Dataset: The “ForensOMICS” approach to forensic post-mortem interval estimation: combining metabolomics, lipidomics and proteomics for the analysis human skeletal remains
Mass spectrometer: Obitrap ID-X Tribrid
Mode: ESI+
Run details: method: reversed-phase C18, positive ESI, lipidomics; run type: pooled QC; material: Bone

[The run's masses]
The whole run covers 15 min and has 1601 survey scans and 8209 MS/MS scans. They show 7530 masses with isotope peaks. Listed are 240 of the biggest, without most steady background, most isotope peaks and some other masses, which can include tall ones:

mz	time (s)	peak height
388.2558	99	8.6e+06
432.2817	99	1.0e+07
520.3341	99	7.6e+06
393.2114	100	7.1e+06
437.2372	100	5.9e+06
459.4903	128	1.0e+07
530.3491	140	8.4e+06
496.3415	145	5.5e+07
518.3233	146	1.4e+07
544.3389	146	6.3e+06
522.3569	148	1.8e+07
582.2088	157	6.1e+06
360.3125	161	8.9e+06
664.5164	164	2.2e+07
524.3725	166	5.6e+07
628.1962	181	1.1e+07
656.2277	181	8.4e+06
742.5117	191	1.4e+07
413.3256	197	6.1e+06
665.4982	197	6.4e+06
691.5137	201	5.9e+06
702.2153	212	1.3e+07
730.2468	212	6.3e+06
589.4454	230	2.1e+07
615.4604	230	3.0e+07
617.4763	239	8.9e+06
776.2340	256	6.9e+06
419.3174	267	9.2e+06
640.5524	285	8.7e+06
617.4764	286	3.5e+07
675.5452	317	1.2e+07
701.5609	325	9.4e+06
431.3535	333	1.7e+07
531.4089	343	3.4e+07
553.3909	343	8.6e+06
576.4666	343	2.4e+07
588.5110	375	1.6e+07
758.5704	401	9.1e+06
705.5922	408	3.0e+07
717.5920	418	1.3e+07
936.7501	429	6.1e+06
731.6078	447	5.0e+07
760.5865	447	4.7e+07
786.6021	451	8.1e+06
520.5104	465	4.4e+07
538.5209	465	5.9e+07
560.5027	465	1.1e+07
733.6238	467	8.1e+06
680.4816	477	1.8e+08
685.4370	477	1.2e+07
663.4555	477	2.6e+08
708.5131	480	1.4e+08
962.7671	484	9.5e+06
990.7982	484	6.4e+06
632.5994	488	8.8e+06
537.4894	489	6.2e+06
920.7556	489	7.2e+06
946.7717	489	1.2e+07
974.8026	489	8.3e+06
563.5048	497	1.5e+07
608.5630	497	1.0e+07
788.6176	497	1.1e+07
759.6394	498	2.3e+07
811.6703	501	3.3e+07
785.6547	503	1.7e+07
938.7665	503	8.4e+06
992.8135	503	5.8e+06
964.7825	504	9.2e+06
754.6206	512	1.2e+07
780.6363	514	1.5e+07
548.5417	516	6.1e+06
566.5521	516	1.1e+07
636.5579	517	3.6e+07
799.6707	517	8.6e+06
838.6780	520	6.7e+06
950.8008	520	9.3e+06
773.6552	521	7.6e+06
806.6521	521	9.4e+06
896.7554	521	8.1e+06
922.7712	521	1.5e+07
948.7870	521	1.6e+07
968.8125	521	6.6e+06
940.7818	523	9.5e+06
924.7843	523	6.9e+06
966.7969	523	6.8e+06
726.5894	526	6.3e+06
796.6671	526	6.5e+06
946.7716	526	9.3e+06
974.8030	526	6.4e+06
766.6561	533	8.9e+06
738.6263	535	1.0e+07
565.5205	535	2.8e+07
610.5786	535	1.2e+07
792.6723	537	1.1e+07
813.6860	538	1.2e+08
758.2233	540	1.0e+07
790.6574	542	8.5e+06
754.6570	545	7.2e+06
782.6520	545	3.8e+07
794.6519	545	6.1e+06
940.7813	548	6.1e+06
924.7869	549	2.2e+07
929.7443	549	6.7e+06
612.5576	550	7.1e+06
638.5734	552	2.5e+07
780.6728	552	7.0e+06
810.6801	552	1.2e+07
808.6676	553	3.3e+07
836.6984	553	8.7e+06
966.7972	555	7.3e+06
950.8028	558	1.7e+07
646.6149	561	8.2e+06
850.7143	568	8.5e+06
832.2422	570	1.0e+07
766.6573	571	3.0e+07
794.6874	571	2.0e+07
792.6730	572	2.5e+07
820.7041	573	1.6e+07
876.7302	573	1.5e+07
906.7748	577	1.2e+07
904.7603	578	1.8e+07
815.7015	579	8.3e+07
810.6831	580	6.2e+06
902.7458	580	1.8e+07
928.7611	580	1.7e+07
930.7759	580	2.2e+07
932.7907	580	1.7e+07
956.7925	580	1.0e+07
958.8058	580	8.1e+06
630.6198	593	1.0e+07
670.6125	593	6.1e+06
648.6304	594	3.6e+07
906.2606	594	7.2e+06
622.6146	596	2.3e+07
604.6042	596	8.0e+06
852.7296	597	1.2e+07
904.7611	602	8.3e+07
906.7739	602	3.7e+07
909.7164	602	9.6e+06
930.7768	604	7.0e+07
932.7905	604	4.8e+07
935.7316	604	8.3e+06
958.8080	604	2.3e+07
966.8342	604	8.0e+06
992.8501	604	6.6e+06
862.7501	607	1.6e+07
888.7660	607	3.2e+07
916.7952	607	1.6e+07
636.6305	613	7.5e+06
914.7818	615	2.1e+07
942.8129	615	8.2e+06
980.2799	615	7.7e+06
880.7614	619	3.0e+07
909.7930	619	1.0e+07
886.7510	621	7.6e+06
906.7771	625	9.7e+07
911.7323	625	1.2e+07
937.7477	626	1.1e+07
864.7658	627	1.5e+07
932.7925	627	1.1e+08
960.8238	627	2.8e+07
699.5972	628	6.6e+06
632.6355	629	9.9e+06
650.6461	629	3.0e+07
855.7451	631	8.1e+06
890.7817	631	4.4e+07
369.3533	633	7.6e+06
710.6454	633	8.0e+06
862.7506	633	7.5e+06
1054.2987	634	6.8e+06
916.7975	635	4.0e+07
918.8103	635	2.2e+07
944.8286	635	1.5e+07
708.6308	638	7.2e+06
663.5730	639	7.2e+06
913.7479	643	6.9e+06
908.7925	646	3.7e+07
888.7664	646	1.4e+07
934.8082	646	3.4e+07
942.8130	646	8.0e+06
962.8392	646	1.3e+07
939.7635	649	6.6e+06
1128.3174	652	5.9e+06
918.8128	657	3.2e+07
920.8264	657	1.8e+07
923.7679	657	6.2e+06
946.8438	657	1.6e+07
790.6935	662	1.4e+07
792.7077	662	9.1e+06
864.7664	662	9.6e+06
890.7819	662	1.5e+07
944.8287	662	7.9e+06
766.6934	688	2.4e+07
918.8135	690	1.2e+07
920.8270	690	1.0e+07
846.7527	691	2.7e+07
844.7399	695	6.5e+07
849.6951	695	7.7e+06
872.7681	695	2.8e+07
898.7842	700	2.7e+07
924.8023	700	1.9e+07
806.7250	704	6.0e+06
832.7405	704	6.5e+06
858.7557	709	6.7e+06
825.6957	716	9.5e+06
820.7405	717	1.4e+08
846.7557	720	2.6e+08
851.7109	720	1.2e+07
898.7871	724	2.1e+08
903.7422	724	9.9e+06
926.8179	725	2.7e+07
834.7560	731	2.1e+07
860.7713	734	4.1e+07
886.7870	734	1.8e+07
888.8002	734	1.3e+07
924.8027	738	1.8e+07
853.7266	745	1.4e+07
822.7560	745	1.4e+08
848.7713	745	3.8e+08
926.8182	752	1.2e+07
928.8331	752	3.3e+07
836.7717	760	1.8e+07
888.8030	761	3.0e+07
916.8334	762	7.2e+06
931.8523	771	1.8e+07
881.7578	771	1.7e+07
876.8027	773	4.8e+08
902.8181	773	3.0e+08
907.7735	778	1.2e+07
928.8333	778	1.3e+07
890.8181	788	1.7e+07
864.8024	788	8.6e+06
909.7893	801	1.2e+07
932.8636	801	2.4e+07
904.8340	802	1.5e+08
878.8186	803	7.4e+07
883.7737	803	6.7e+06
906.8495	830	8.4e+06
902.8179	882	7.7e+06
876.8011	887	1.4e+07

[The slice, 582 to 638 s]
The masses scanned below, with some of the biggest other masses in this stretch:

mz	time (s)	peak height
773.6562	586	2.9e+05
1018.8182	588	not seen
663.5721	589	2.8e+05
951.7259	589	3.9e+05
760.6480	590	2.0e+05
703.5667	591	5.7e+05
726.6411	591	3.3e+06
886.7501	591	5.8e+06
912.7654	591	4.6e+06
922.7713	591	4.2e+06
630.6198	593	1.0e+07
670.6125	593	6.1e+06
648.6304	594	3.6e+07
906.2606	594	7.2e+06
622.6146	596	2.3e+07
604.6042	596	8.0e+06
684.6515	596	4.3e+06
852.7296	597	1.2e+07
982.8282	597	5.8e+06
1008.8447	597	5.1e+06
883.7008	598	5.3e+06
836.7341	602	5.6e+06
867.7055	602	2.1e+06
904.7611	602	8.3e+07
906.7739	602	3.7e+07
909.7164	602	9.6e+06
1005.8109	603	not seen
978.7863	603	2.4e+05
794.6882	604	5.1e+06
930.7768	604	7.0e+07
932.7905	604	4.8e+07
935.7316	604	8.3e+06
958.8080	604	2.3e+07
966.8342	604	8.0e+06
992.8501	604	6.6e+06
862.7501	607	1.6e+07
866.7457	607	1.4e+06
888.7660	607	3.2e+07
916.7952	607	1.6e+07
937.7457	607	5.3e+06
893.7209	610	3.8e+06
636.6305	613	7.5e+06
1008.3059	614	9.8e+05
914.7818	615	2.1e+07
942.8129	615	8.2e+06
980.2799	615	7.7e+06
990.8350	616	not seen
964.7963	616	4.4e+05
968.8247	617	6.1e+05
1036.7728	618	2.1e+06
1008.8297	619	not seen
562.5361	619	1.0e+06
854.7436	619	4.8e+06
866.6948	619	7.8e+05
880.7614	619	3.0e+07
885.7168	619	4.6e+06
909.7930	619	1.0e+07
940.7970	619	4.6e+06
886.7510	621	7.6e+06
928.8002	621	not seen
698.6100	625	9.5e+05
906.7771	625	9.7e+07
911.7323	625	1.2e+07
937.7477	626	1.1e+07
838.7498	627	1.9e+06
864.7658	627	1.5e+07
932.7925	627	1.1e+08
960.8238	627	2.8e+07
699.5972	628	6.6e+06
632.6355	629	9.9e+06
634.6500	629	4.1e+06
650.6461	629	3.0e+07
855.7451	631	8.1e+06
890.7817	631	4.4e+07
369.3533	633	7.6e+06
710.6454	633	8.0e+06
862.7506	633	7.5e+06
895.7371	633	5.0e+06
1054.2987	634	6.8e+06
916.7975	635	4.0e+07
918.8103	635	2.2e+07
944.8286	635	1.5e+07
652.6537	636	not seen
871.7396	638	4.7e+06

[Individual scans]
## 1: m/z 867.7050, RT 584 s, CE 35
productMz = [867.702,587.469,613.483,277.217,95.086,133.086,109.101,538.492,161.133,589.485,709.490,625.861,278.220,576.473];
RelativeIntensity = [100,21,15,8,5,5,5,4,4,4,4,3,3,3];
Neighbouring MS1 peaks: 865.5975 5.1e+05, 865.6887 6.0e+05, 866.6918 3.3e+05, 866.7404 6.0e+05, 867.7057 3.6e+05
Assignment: Best ion formula, uncertain: C53H96NaO7+.
Peak formulas, by exact mass: m/z 95.086 C7H11+; m/z 109.101 C8H13+; m/z 161.133 C12H17+; m/z 277.217 C18H29O2+; m/z 587.469 C37H63O5+; m/z 589.485 C37H65O5+; m/z 613.483 C39H65O5+; m/z 867.702 C53H96NaO7+ precursor

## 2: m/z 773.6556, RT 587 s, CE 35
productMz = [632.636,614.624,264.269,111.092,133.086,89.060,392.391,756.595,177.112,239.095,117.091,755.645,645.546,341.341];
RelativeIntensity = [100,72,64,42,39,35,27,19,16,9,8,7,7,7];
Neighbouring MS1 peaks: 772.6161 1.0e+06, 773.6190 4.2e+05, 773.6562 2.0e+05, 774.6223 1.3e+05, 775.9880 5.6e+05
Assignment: Tentatively the lipid PE-Cer 42:1;O2 (C44H89N2O6P, [M+H]+). A better scan would help confirm this. Estimated probability 0.68. The spectrum may be mixed.
Peak formulas, by exact mass: m/z 111.092 C6H11N2+; m/z 117.091 C6H13O2+; m/z 264.269 C18H34N+; m/z 341.341 C22H45O2+; m/z 392.391 C26H50NO+; m/z 614.624 C42H80NO+; m/z 632.636 C42H82NO2+; m/z 755.645 C44H88N2O5P+

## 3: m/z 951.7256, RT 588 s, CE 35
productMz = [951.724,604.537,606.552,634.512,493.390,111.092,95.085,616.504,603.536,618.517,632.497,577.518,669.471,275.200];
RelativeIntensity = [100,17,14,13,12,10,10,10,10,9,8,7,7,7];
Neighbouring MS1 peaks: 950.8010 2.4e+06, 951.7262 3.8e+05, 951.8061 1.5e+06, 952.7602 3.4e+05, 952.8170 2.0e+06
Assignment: Low-mass fragments fit 111.092 C6H11N2+, 95.085 C7H11+. The spectrum may be mixed.

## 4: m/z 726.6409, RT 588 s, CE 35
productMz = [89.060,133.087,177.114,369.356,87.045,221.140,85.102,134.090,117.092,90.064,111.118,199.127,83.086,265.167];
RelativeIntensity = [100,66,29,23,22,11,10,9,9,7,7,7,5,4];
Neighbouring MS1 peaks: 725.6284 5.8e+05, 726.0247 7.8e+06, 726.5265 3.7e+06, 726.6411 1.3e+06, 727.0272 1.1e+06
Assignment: Low-mass fragments fit 89.060 C4H9O2+, 87.045 C4H7O2+, 85.102 C6H13+. The spectrum may be mixed.

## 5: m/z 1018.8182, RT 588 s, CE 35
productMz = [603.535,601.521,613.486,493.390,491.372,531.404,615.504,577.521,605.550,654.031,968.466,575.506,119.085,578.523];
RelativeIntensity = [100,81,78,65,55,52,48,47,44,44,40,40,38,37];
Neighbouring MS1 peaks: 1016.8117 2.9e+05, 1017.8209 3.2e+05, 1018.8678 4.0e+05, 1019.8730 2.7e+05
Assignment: Low-mass fragments fit 119.085 C9H11+.

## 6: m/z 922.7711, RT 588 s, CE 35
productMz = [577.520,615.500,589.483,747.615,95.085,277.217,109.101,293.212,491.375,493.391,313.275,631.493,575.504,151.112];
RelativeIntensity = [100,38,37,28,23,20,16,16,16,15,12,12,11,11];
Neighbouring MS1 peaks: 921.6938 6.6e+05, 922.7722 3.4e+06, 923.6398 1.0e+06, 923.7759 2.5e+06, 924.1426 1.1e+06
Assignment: C55H104NO9+; most likely C55H100O9 as [M+NH4]+. No structure assigned. Estimated probability 0.81. Class: Glycerolipids.
Peak formulas, by exact mass: m/z 95.085 C7H11+; m/z 109.101 C8H13+; m/z 151.112 C10H15O+; m/z 277.217 C18H29O2+; m/z 293.212 C18H29O3+; m/z 313.275 C19H37O3+; m/z 491.375 C30H51O5+; m/z 575.504 C37H67O4+; m/z 577.520 C37H69O4+; m/z 589.483 C37H65O5+; m/z 747.615 C46H83O7+

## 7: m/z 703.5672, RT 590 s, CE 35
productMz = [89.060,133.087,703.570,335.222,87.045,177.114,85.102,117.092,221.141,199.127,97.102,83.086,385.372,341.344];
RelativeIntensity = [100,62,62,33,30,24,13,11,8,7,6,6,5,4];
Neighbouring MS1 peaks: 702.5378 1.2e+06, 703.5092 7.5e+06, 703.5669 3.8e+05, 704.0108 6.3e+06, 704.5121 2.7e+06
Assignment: Low-mass fragments fit 97.102 C7H13+, 89.060 C4H9O2+, 87.045 C4H7O2+, 85.102 C6H13+, 83.086 C6H11+. The spectrum may be mixed.

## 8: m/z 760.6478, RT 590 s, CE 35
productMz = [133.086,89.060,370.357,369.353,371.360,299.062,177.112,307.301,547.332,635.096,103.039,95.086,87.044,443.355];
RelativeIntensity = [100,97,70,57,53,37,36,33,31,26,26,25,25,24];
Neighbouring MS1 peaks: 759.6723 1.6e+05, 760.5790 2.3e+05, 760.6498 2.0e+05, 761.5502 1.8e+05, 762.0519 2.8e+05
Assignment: Low-mass fragments fit 103.039 C4H7O3+, 95.086 C7H11+, 89.060 C4H9O2+, 87.044 C4H7O2+. The spectrum may be mixed.

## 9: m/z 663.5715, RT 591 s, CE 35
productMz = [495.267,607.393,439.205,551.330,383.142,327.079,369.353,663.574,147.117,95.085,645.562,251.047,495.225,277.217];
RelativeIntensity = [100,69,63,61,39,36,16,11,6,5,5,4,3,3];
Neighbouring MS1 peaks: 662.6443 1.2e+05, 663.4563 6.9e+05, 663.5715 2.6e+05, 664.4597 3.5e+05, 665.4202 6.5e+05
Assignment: Composition C45H75O3+; not identified further. A better scan would help confirm this. Much of the strong signal is not assigned to this ion. The spectrum may be mixed.

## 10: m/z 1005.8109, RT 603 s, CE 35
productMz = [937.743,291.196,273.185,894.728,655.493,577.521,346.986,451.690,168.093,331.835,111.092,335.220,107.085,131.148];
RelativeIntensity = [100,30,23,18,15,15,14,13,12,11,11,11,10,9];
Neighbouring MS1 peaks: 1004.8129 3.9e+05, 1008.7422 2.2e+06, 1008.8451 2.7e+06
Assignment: Low-mass fragments fit 111.092 C6H11N2+, 107.085 C8H11+.

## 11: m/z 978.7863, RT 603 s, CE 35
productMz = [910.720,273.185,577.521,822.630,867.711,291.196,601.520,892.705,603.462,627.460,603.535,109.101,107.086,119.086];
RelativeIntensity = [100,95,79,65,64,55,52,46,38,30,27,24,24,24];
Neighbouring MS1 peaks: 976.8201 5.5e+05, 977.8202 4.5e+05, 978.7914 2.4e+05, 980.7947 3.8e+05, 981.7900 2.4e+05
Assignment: Neutral losses: C5H8 to 910.720. Low-mass fragments fit 119.086 C9H11+, 109.101 C8H13+, 107.086 C8H11+.

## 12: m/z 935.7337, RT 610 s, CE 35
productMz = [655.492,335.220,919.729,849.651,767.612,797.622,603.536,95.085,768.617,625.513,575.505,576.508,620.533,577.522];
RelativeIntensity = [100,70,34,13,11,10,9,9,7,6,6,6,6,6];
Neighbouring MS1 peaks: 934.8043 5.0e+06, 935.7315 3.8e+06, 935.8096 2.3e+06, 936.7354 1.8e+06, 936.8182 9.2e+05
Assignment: Best ion formula, uncertain: C57H100NaO8+.
Peak formulas, by exact mass: m/z 95.085 C7H11+; m/z 335.220 C18H32NaO4+; m/z 575.505 C37H67O4+; m/z 603.536 C39H71O4+

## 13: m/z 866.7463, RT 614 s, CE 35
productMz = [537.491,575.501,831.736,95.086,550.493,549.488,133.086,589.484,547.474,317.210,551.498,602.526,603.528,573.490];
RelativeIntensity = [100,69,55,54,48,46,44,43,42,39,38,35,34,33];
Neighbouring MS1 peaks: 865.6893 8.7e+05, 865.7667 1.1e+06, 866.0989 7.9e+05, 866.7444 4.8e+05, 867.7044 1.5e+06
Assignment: Best ion formula, uncertain: C52H100NO8+. A better scan would help confirm this. The spectrum may be mixed.

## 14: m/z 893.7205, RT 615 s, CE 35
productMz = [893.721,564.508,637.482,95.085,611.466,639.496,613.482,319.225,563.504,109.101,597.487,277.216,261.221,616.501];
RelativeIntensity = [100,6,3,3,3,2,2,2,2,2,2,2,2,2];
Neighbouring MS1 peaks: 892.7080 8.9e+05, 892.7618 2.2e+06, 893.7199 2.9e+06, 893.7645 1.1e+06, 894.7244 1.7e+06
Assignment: Best ion formula, uncertain: C55H98NaO7+.
Peak formulas, by exact mass: m/z 95.085 C7H11+; m/z 109.101 C8H13+; m/z 261.221 C18H29O+; m/z 277.216 C18H29O2+; m/z 319.225 C18H32NaO3+; m/z 637.482 C39H66NaO5+; m/z 893.721 C55H98NaO7+ precursor

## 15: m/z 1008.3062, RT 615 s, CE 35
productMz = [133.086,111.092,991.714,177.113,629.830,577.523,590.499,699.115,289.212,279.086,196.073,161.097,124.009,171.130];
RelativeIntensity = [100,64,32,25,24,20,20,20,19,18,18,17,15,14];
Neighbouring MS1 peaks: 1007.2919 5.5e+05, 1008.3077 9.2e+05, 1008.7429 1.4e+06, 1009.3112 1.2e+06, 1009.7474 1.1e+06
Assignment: Low-mass fragments fit 111.092 C6H11N2+. The spectrum may be mixed.

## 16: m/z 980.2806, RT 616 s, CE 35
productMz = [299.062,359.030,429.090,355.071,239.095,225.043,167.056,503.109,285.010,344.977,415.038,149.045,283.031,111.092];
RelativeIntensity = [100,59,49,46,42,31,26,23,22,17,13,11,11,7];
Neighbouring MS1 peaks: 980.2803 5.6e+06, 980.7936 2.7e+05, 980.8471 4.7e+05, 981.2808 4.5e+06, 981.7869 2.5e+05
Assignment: Likely siloxane background ion. Estimated probability 0.95.

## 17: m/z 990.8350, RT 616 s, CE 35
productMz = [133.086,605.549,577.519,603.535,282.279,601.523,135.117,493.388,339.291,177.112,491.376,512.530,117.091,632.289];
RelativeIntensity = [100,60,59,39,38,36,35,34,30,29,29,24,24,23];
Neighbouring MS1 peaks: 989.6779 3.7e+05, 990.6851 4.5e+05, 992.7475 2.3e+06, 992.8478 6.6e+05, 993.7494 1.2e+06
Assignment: Low-mass fragments fit 135.117 C10H15+, 117.091 C6H13O2+.

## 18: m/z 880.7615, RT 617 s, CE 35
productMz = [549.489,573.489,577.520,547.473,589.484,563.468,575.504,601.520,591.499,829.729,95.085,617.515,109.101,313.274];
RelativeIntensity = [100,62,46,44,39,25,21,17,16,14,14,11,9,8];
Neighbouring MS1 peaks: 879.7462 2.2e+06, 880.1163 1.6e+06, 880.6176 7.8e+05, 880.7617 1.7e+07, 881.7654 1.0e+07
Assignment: C53H102NO8+; most likely C53H98O8 as [M+NH4]+. No structure assigned. Estimated probability 0.92. Class: Glycerolipids.
Peak formulas, by exact mass: m/z 95.085 C7H11+; m/z 109.101 C8H13+; m/z 313.274 C19H37O3+; m/z 547.473 C35H63O4+; m/z 549.489 C35H65O4+; m/z 563.468 C35H63O5+; m/z 575.504 C37H67O4+; m/z 577.520 C37H69O4+; m/z 591.499 C37H67O5+

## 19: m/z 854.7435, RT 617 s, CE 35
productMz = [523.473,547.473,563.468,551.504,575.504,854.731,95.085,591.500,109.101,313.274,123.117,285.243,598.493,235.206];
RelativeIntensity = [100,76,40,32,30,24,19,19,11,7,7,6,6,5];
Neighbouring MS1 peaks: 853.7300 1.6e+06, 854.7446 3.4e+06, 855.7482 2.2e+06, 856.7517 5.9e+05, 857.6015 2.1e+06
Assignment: Low-mass fragments fit 123.117 C9H15+, 109.101 C8H13+, 95.085 C7H11+.

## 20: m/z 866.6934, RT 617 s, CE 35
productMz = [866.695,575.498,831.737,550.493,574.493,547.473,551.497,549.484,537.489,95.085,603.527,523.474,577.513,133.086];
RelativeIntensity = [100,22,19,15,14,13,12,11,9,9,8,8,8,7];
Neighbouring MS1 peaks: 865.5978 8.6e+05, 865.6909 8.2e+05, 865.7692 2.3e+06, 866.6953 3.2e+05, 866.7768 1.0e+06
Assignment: Low-mass fragments fit 95.085 C7H11+. The spectrum may be mixed.

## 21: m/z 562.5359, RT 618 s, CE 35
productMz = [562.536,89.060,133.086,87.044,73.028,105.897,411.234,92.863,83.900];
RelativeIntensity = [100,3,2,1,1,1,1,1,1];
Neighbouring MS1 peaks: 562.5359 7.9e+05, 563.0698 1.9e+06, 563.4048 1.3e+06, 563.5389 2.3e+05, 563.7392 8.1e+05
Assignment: Low-mass fragments fit 89.060 C4H9O2+, 87.044 C4H7O2+, 73.028 C3H5O2+. The spectrum may be mixed.

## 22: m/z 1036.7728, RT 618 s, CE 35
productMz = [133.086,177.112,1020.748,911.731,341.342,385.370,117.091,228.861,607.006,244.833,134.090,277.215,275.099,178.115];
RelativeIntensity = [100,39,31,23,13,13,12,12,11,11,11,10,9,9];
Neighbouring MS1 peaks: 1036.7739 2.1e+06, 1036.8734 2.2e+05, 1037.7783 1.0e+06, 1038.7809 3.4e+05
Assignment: Best ion formula, uncertain: C52H110NO18+. Estimated probability 0.89.
Peak formulas, by exact mass: m/z 117.091 C6H13O2+; m/z 277.215 C18H29O2+; m/z 341.342 C22H45O2+; m/z 385.370 C24H49O3+

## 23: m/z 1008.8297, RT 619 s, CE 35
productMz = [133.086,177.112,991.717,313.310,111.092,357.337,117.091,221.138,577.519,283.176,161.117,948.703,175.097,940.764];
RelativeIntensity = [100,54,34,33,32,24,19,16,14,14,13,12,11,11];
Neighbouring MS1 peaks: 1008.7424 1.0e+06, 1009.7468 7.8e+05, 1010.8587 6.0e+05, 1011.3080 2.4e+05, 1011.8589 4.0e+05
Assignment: Neutral losses: C5H8 to 940.764. Low-mass fragments fit 161.117 C8H17O3+, 117.091 C6H13O2+, 111.092 C6H11N2+.

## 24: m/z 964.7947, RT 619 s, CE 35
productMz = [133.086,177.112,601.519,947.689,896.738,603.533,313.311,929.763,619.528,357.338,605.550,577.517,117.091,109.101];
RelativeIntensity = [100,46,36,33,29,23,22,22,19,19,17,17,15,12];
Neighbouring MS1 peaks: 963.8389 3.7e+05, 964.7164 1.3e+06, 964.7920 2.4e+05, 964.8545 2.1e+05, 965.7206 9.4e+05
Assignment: Best ion formula, uncertain: C59H107NNaO7+. Another ion of the same compound would help confirm this. Estimated probability 0.80. The spectrum may be mixed.
Peak formulas, by exact mass: m/z 109.101 C8H13+; m/z 117.091 C6H13O2+; m/z 313.311 C20H41O2+; m/z 357.338 C22H45O3+

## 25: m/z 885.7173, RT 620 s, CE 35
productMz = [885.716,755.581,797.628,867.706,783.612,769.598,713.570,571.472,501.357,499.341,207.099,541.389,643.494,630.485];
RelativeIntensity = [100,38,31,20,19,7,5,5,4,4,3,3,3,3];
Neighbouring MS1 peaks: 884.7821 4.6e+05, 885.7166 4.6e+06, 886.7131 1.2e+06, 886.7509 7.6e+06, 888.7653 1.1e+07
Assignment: Elutes with scan 18, and together they fit one molecule, C53H98O8, as [M+NH4]+ there and [M+Na]+ here. That would make the ion C53H98NaO8+.
Peak formulas, by exact mass: m/z 207.099 C10H16NaO3+; m/z 499.341 C29H48NaO5+; m/z 501.357 C29H50NaO5+; m/z 541.389 C32H54NaO5+; m/z 713.570 C43H78NaO6+; m/z 755.581 C45H80NaO7+; m/z 769.598 C46H82NaO7+; m/z 783.612 C47H84NaO7+; m/z 797.628 C48H86NaO7+; m/z 867.706 C53H96NaO7+; m/z 885.716 C53H98NaO8+ precursor

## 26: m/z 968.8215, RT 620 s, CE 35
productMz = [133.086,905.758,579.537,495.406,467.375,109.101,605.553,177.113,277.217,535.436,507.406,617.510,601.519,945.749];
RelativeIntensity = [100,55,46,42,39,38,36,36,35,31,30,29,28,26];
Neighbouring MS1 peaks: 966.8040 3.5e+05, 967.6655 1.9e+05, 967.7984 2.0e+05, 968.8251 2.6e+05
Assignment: Low-mass fragments fit 109.101 C8H13+.

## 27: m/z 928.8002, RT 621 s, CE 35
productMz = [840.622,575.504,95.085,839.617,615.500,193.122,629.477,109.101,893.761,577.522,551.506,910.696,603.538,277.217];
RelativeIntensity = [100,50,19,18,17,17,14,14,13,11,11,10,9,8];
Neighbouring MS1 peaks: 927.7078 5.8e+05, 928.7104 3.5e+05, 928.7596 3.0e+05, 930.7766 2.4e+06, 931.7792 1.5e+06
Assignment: Best ion formula, uncertain: C58H106NO7+. Another ion of the same compound would help confirm this. Estimated probability 0.55.
Peak formulas, by exact mass: m/z 95.085 C7H11+; m/z 109.101 C8H13+; m/z 193.122 C12H17O2+; m/z 277.217 C18H29O2+; m/z 575.504 C37H67O4+; m/z 577.522 C40H67NO+•; m/z 603.538 C39H71O4+; m/z 615.500 C39H67O5+; m/z 629.477 C39H65O6+; m/z 893.761 C58H101O6+

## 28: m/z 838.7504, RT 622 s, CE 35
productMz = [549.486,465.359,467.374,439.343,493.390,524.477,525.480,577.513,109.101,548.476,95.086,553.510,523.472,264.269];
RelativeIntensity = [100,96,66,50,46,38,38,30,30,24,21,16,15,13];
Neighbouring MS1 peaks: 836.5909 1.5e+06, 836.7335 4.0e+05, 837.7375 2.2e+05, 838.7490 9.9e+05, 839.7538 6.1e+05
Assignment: Best ion formula, uncertain: C51H100NO7+.
Peak formulas, by exact mass: m/z 95.086 C7H11+; m/z 109.101 C8H13+; m/z 264.269 C18H34N+; m/z 439.343 C26H47O5+; m/z 467.374 C28H51O5+; m/z 523.472 C33H63O4+; m/z 549.486 C35H65O4+

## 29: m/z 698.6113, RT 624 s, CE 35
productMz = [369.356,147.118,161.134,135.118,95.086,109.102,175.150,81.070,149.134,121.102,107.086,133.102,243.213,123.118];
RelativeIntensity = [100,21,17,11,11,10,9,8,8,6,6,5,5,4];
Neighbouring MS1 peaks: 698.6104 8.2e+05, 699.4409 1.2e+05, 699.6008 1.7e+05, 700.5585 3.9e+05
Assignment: Low-mass fragments fit 95.086 C7H11+, 81.070 C6H9+.

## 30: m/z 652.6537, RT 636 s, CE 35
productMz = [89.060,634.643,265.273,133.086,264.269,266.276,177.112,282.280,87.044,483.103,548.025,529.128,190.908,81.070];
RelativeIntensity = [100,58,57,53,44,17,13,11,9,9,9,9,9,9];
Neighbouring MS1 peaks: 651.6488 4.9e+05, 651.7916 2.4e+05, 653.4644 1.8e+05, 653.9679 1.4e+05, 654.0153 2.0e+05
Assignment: Tentatively the lipid Cer 42:1;O2 (C42H83NO3, [M+H]+). What was isolated is the M+2 isotope of that ion. Estimated probability 0.63.

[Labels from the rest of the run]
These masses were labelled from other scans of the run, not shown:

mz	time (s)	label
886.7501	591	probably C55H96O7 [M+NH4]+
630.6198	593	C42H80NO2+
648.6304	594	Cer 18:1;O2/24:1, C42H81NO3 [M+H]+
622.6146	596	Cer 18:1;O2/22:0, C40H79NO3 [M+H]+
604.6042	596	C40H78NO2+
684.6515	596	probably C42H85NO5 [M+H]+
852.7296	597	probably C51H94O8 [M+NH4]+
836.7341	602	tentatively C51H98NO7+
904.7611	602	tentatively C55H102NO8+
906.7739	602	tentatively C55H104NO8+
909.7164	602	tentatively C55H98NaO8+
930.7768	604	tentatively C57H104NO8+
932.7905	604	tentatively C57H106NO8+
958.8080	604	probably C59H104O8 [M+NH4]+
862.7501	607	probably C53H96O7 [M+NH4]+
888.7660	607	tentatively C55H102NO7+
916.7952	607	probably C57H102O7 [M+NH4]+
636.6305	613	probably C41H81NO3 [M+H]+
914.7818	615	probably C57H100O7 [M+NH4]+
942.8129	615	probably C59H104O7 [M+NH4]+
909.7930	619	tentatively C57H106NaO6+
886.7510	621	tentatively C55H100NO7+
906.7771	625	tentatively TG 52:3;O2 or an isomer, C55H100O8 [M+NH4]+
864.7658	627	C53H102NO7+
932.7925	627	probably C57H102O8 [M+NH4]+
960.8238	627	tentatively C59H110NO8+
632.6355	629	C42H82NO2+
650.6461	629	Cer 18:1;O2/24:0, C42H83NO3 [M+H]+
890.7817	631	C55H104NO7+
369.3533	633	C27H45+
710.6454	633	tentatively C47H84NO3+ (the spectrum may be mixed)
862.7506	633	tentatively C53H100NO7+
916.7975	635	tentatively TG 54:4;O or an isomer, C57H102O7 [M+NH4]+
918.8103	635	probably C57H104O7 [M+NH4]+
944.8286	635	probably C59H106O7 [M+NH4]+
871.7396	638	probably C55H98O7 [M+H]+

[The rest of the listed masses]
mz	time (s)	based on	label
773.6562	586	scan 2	tentatively PE-Cer 42:1;O2, C44H89N2O6P [M+H]+ (the spectrum may be mixed)
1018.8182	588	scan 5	not assigned
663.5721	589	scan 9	probably C45H75O3+ (the spectrum may be mixed)
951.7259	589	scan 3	not assigned
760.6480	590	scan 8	not assigned
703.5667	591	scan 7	not assigned
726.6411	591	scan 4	not assigned
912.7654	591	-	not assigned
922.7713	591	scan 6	probably C55H100O9 [M+NH4]+
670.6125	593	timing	probably [M+Na]+ of the molecule that gives 648.6304 (Cer 18:1;O2/24:1)
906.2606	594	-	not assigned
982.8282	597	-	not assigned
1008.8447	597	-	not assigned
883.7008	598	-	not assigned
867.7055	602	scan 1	tentatively C53H96NaO7+
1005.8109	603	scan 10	not assigned
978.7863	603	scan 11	not assigned
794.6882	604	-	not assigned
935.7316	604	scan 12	tentatively C57H100NaO8+
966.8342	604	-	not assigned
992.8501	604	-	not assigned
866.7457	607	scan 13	tentatively C52H100NO8+ (the spectrum may be mixed)
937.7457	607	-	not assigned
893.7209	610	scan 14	tentatively C55H98NaO7+
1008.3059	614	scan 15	not assigned
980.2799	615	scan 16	probably a siloxane background ion
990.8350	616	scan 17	not assigned
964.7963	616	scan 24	tentatively C59H107NNaO7+ (the spectrum may be mixed)
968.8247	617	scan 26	not assigned
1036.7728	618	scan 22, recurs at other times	tentatively C52H110NO18+ (perhaps background, or a peak's tail)
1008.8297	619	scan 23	not assigned
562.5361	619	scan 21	not assigned
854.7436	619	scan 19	not assigned
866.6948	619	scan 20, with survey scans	probably an isotope peak of 865.6905
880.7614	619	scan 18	probably C53H98O8 [M+NH4]+
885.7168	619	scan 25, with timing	probably [M+Na]+ of the molecule that gives 880.7614 (C53H98O8)
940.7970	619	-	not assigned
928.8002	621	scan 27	tentatively C58H106NO7+ (not in the survey scan, so doubtful)
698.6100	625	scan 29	not assigned
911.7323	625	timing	probably [M+Na]+ of the molecule that gives 906.7771 (tentatively TG 52:3;O2 or an isomer)
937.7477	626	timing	probably [M+Na]+ of the molecule that gives 932.7925 (C57H102O8)
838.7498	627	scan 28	tentatively C51H100NO7+
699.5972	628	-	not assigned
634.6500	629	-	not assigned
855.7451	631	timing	probably [M+H-H2O]+ of the molecule that gives 890.7817 (C55H100O7)
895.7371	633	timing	probably [M+Na]+ of the molecule that gives 890.7817 (C55H100O7)
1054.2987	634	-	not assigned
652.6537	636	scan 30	perhaps an isotope peak of C42H84NO3+ (not in the survey scan, so doubtful)

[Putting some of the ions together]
- At 594 s, 2 masses probably come from one molecule, Cer 18:1;O2/24:1 (C42H81NO3): 648.6304 [M+H]+ and 670.6125 [M+Na]+.
- At 619 s, 2 masses probably come from one molecule, C53H98O8: 880.7614 [M+NH4]+ and 885.7168 [M+Na]+.
- At 625 s, 2 masses probably come from one molecule, tentatively TG 52:3;O2 or an isomer (C55H100O8): 906.7771 [M+NH4]+ and 911.7323 [M+Na]+.
- At 627 s, 2 masses probably come from one molecule, C57H102O8: 932.7925 [M+NH4]+ and 937.7477 [M+Na]+.
- At 631 s, 3 masses probably come from one molecule, C55H100O7: 890.7817 [M+NH4]+, 895.7371 [M+Na]+ and 855.7451 [M+H-H2O]+.